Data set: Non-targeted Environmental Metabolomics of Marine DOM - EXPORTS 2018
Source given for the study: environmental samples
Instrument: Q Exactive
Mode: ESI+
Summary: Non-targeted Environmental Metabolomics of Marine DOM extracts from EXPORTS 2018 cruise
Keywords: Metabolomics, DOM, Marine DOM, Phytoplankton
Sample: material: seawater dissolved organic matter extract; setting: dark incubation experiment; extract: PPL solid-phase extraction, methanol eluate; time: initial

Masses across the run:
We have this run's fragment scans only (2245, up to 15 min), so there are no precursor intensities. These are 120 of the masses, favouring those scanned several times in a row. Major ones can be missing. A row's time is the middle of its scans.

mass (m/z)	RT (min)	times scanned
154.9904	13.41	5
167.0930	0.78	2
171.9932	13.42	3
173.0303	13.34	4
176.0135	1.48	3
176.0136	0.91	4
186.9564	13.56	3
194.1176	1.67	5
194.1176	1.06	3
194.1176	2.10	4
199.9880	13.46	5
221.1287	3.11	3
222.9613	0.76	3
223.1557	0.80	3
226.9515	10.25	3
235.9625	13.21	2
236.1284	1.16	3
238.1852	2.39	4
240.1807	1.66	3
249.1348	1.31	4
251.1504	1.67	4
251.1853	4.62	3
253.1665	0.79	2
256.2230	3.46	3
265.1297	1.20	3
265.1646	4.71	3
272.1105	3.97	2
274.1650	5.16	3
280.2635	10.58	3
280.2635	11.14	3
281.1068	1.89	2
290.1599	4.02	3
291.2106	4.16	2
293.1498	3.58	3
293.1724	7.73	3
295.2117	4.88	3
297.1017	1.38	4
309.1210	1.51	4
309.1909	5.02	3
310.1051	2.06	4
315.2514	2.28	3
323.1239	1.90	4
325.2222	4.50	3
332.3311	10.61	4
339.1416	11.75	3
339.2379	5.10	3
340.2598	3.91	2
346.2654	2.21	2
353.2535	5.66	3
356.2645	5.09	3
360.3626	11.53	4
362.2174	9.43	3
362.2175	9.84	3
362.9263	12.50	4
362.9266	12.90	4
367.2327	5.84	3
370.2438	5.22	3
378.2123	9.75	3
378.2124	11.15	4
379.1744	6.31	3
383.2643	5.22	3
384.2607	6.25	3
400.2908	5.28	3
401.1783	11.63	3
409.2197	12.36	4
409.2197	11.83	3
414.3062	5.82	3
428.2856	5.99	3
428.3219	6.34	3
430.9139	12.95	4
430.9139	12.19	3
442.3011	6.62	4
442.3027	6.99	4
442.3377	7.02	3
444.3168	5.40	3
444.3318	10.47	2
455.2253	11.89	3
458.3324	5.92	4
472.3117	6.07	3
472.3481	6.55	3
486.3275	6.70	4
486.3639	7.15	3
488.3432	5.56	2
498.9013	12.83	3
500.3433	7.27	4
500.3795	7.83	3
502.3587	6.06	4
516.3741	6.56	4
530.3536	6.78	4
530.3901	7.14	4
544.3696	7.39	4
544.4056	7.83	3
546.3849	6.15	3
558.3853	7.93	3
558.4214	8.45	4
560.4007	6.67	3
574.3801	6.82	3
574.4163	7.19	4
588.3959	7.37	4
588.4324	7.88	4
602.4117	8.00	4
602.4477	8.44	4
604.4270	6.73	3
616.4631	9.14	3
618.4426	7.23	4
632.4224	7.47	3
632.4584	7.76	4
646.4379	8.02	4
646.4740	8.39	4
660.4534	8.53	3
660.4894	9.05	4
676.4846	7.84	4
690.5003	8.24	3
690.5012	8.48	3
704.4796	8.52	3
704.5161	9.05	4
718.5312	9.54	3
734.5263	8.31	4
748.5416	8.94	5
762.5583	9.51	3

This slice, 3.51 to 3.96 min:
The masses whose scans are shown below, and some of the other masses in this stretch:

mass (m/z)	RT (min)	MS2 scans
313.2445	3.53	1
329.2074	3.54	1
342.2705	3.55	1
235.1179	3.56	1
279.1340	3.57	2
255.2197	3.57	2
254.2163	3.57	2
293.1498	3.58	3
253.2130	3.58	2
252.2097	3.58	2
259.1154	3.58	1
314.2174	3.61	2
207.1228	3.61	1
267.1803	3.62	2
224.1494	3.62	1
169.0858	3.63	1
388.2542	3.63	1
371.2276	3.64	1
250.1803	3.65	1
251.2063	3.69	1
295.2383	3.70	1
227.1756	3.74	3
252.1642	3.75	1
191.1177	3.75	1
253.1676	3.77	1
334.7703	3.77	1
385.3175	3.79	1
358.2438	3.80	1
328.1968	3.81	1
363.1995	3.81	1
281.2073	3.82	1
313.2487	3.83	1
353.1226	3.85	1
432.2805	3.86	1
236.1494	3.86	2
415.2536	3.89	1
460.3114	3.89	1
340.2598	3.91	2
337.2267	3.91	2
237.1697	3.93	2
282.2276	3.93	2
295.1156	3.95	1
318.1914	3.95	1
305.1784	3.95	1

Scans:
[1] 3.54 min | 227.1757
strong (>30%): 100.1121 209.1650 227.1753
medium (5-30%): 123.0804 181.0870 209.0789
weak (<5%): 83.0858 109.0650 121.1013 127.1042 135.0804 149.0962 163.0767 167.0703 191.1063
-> Ion C12H23N2O2+, likely [M+H]+ of C12H22N2O2; structure open. Estimated probability 0.78.
Candidates for C12H22N2O2 [M+H]+, with the chance of each:
  1,8-diazacyclotetradecane-2,7-dione, O=C1CCCCC(=O)NCCCCCCN1, p=0.45
  other, p=0.55
Peak assignments:
  227.1753 C12H23N2O2+ precursor
  209.1650 C12H21N2O+ (loss of H2O)
  135.0804 C9H11O+
  123.0804 C8H11O+ (loss of C4H12N2O)
  121.1013 C9H13+ (loss of C3H10N2O2)
  109.0650 C7H9O+ (loss of C5H14N2O)
  100.1121 C6H14N+ (loss of C6H9NO2)
  83.0858 C6H11+ (loss of C6H12N2O2)

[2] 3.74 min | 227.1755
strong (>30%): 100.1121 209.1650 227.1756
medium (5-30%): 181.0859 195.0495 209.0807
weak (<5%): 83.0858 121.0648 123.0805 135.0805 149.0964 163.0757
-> Composition C12H23N2O2+; not identified further. Estimated probability 1.00.
Peak assignments:
  227.1756 C12H23N2O2+ precursor
  209.1650 C12H21N2O+ (loss of H2O)
  135.0805 C9H11O+
  123.0805 C8H11O+ (loss of C4H12N2O)
  100.1121 C6H14N+ (loss of C6H9NO2)

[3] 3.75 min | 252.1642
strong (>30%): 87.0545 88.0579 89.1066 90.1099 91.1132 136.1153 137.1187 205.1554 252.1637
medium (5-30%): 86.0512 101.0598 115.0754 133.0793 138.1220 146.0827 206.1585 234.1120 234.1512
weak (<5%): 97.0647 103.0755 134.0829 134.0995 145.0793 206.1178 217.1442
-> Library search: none. No confident formula.

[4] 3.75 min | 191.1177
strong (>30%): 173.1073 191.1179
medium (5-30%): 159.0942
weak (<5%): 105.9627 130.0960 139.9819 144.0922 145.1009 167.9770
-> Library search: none. Candidate ion formulas, none certain: C11H15N2O+, score 0.86. The first would be C11H14N2O as [M+H]+. Neutral losses: H2O to 173.1073. By mass alone: 173.1073 C11H13N2+.

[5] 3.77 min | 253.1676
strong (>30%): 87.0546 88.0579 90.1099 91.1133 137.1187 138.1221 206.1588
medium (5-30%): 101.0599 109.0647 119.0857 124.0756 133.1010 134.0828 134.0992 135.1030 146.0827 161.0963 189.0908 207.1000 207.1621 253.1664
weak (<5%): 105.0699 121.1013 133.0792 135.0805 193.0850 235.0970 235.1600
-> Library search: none. No confident formula. By mass alone: 133.1010 C10H13+, 124.0756 C7H10NO+, 119.0857 C9H11+.

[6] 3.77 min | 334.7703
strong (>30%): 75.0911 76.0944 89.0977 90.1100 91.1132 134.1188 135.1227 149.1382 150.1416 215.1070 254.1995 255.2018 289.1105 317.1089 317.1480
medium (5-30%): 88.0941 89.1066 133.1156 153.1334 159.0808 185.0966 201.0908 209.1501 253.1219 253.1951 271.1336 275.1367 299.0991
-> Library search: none. No confident formula.

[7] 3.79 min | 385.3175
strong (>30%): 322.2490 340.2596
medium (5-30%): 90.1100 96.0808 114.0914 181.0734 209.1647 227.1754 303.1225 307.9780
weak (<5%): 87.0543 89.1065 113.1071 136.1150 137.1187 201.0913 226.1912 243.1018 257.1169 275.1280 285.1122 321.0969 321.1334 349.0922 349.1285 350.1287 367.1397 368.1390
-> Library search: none. Candidate ion formulas, none certain: C20H41N4O3+, score 0.42. Neutral losses: C2H7N to 340.2596. By mass alone: 114.0914 C6H12NO+, 96.0808 C6H10N+.

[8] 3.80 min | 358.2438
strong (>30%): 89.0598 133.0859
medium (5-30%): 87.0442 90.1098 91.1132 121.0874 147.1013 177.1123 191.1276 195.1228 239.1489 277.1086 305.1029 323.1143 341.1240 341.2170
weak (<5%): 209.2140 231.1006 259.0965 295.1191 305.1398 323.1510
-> Ion C15H36NO8+, likely [M+NH4]+ of C15H32O8; structure open. Estimated probability 0.97.
Candidates for C15H32O8 [M+NH4]+, with the chance of each:
  COCCOCCOCCOCCOCCOCCOCCO, p=0.08
  OCCCOCCOCCOCCOCCOCCOCCO, p=0.05
  other, p=0.87
Peak assignments:
  341.2170 C15H33O8+ (loss of NH3)
  239.1489 C10H23O6+ (loss of C5H13NO2)
  195.1228 C8H19O5+ (loss of C7H17NO3)
  191.1276 C9H19O4+
  177.1123 C8H17O4+
  147.1013 C7H15O3+
  133.0859 C6H13O3+
  89.0598 C4H9O2+
  87.0442 C4H7O2+

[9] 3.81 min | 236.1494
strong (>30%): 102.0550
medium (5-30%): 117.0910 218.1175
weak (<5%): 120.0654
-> Ion formula probably C10H22NO5+. Estimated probability 0.67.
Peak assignments:
  120.0654 C4H10NO3+ (loss of C6H12O2)
  117.0910 C6H13O2+ (loss of C4H9NO3)
  102.0550 C4H8NO2+ (loss of C6H14O3)

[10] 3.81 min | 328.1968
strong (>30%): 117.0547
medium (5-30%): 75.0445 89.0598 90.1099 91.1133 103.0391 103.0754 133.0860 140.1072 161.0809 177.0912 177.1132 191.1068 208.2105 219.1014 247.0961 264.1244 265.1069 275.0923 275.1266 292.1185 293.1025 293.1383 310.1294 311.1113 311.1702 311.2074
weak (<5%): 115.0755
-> [M+NH4]+ of C13H26O8; a weak lead is COC(=O)COCCOCCOCCOCCOCCO or something close to it. Estimated probability 0.52.
Candidates for C13H26O8 [M+NH4]+, with the chance of each:
  COC(=O)COCCOCCOCCOCCOCCO, p=0.24
  other, p=0.76
Peak assignments:
  311.1702 C13H27O8+ (loss of NH3)
  177.1132 C8H17O4+ (loss of C5H13NO4)
  177.0912 C11H13O2+
  161.0809 C7H13O4+
  133.0860 C6H13O3+ (loss of C7H17NO5)
  117.0547 C5H9O3+
  115.0755 C6H11O2+
  103.0754 C5H11O2+
  103.0391 C4H7O3+
  89.0598 C4H9O2+
  75.0445 C3H7O2+

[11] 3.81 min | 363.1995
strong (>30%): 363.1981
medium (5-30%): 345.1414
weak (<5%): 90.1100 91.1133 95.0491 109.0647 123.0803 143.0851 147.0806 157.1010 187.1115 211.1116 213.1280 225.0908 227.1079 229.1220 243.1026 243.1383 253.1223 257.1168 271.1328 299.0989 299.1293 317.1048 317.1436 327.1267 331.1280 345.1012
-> Elutes with scan 8, and together they fit one molecule, C15H32O8, as [M+NH4]+ there and [M+Na]+ here. That would make the ion C15H32NaO8+.

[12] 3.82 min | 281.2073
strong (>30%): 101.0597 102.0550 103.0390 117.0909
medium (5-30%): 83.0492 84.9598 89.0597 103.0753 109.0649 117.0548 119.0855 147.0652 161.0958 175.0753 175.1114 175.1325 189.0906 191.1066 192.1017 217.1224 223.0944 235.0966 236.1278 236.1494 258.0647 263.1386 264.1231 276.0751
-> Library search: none. Candidate ion formulas, none certain: C12H29N2O5+, score 0.18. Neutral losses: C2H7N to 236.1494. By mass alone: 117.0909 C6H13O2+, 117.0548 C5H9O3+, 103.0753 C5H11O2+, 103.0390 C4H7O3+, 101.0597 C5H9O2+, 89.0597 C4H9O2+.

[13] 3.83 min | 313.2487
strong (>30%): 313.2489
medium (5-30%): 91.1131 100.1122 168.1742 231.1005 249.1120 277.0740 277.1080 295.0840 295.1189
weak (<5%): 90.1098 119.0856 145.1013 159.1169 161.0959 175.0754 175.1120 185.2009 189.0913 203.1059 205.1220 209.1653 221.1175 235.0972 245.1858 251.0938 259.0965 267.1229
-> Ion formula probably C17H33N2O3+. This ion alone may not settle the call.

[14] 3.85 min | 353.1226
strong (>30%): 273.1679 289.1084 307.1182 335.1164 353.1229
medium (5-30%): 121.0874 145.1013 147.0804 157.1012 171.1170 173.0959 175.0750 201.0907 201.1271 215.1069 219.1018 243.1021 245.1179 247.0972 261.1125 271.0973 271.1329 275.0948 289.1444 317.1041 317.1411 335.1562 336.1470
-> Ion formula probably C17H21O8+. Estimated probability 0.60.
Peak assignments:
  353.1229 C17H21O8+ precursor
  307.1182 C16H19O6+ (loss of CH2O2)
  271.0973 C16H15O4+
  261.1125 C15H17O4+ (loss of C2H4O4)
  247.0972 C14H15O4+ (loss of C3H6O4)
  245.1179 C15H17O3+ (loss of C2H4O5)
  243.1021 C15H15O3+ (loss of C2H6O5)
  219.1018 C13H15O3+ (loss of C4H6O5)
  215.1069 C14H15O2+ (loss of C3H6O6)
  201.1271 C14H17O+ (loss of C3H4O7)
  201.0907 C13H13O2+ (loss of C4H8O6)
  175.0750 C11H11O2+ (loss of C6H10O6)
  173.0959 C12H13O+ (loss of C5H8O7)
  171.1170 C13H15+ (loss of C4H6O8)
  157.1012 C12H13+ (loss of C5H8O8)
  147.0804 C10H11O+
  145.1013 C11H13+

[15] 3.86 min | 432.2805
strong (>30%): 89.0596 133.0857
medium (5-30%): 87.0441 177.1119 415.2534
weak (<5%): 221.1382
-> Likely Nonaethylene glycol, OCCOCCOCCOCCOCCOCCOCCOCCOCCO (C18H38O10, [M+NH4]+). Estimated probability 0.88. Likely class: Organooxygen compounds.
Candidates for C18H38O10 [M+NH4]+, with the chance of each:
  Nonaethylene glycol, OCCOCCOCCOCCOCCOCCOCCOCCOCCO, p=0.88
  other, p=0.12
Peak assignments:
  415.2534 C18H39O10+ (loss of NH3)
  177.1119 C8H17O4+ (piece *CCOCCOCCOCCO)
  133.0857 C6H13O3+ (piece *CCOCCOCCO)
  89.0596 C4H9O2+ (piece *CCOCCO)
  87.0441 C4H7O2+

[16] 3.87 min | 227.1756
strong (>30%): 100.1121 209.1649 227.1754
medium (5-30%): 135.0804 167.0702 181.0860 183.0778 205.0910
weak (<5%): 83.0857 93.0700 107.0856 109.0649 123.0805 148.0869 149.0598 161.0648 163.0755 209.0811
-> Composition C12H23N2O2+; not identified further. Estimated probability 0.92.
Peak assignments:
  227.1754 C12H23N2O2+ precursor
  209.1649 C12H21N2O+ (loss of H2O)
  135.0804 C9H11O+
  123.0805 C8H11O+ (loss of C4H12N2O)
  109.0649 C7H9O+ (loss of C5H14N2O)
  107.0856 C8H11+ (loss of C4H12N2O2)
  100.1121 C6H14N+ (loss of C6H9NO2)
  83.0857 C6H11+ (loss of C6H12N2O2)

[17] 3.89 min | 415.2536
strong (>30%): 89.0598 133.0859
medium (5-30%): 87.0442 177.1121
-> Elutes with scan 15, and together they fit one molecule, C18H38O10, as [M+NH4]+ there and [M+H]+ here. Tentative: Nonaethylene glycol (C18H38O10, [M+H]+), OCCOCCOCCOCCOCCOCCOCCOCCOCCO, or a close isomer.
Peak assignments:
  177.1121 C8H17O4+
  133.0859 C6H13O3+
  89.0598 C4H9O2+
  87.0442 C4H7O2+

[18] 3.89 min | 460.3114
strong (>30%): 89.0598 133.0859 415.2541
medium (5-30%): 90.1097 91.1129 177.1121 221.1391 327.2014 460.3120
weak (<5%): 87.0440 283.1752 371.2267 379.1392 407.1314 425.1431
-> Tentatively PEG-10EO, CCOCCOCCOCCOCCOCCOCCOCCOCCOCCO (C20H42O10, [M+NH4]+). Estimated probability 0.53.
Candidates for C20H42O10 [M+NH4]+, with the chance of each:
  PEG-10EO, CCOCCOCCOCCOCCOCCOCCOCCOCCOCCO, p=0.53
  other, p=0.47
Peak assignments:
  460.3120 C20H46NO10+ precursor
  415.2541 C18H39O10+ (loss of C2H7N)
  371.2267 C16H35O9+ (loss of C4H11NO)
  327.2014 C14H31O8+ (loss of C6H15NO2)
  283.1752 C12H27O7+ (loss of C8H19NO3)
  221.1391 C10H21O5+
  177.1121 C8H17O4+
  133.0859 C6H13O3+
  89.0598 C4H9O2+
  87.0440 C4H7O2+

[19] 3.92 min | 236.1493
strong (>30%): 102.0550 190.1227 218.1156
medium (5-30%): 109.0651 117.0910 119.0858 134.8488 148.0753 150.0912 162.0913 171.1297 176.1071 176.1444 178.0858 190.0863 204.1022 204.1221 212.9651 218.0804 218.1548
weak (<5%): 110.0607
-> Ion formula probably C10H22NO5+. Possibly formed in the source. Estimated probability 0.82.
Peak assignments:
  150.0912 C9H12NO+
  148.0753 C9H10NO+
  119.0858 C9H11+
  117.0910 C6H13O2+ (loss of C4H9NO3)
  110.0607 C6H8NO+
  109.0651 C7H9O+
  102.0550 C4H8NO2+ (loss of C6H14O3)

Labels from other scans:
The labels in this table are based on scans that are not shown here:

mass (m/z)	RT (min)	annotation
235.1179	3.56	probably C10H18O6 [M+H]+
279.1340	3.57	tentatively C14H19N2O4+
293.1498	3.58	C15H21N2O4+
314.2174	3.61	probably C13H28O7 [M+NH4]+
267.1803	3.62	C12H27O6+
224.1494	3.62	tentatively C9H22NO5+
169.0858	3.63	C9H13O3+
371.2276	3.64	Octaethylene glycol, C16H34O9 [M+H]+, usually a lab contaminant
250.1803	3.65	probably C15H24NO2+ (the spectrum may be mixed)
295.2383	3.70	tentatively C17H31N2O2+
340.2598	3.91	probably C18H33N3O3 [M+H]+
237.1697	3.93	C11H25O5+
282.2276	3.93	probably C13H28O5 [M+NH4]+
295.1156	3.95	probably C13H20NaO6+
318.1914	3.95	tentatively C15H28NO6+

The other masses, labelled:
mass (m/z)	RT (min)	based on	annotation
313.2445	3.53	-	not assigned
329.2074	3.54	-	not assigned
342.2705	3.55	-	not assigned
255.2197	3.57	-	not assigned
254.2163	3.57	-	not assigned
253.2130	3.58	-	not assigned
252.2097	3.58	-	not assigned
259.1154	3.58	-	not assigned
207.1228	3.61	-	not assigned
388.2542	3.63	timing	probably [M+NH4]+ of the molecule that gives 371.2276 (Octaethylene glycol), usually a lab contaminant
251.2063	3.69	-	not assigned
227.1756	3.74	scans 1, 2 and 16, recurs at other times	probably C12H22N2O2 [M+H]+ (perhaps background, or a peak's tail)
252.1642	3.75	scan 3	not assigned
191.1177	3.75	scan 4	not assigned
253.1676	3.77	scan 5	not assigned
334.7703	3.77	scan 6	not assigned
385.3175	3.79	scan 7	not assigned
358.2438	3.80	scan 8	probably C15H32O8 [M+NH4]+
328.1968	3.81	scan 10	tentatively COC(=O)COCCOCCOCCOCCOCCO or an isomer, C13H26O8 [M+NH4]+, usually a lab contaminant
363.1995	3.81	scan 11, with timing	probably [M+Na]+ of the molecule that gives 358.2438 (C15H32O8)
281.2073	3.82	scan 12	not assigned
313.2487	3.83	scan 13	tentatively C17H33N2O3+
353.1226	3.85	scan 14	tentatively C17H21O8+
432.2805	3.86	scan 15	likely Nonaethylene glycol, C18H38O10 [M+NH4]+, usually a lab contaminant
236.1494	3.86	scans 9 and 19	tentatively C10H22NO5+
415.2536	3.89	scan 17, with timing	probably [M+H]+ of the molecule that gives 432.2805 (likely Nonaethylene glycol), usually a lab contaminant
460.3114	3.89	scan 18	tentatively PEG-10EO, C20H42O10 [M+NH4]+, usually a lab contaminant
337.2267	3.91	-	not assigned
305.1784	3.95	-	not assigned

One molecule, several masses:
- At 3.64 min, 2 masses probably come from one molecule, Octaethylene glycol (C16H34O9), usually a lab contaminant: 371.2276 [M+H]+ and 388.2542 [M+NH4]+.
- At 3.80 min, 2 masses probably come from one molecule, C15H32O8: 358.2438 [M+NH4]+ and 363.1995 [M+Na]+.
- At 3.86 min, 2 masses probably come from one molecule, likely Nonaethylene glycol (C18H38O10), usually a lab contaminant: 432.2805 [M+NH4]+ and 415.2536 [M+H]+.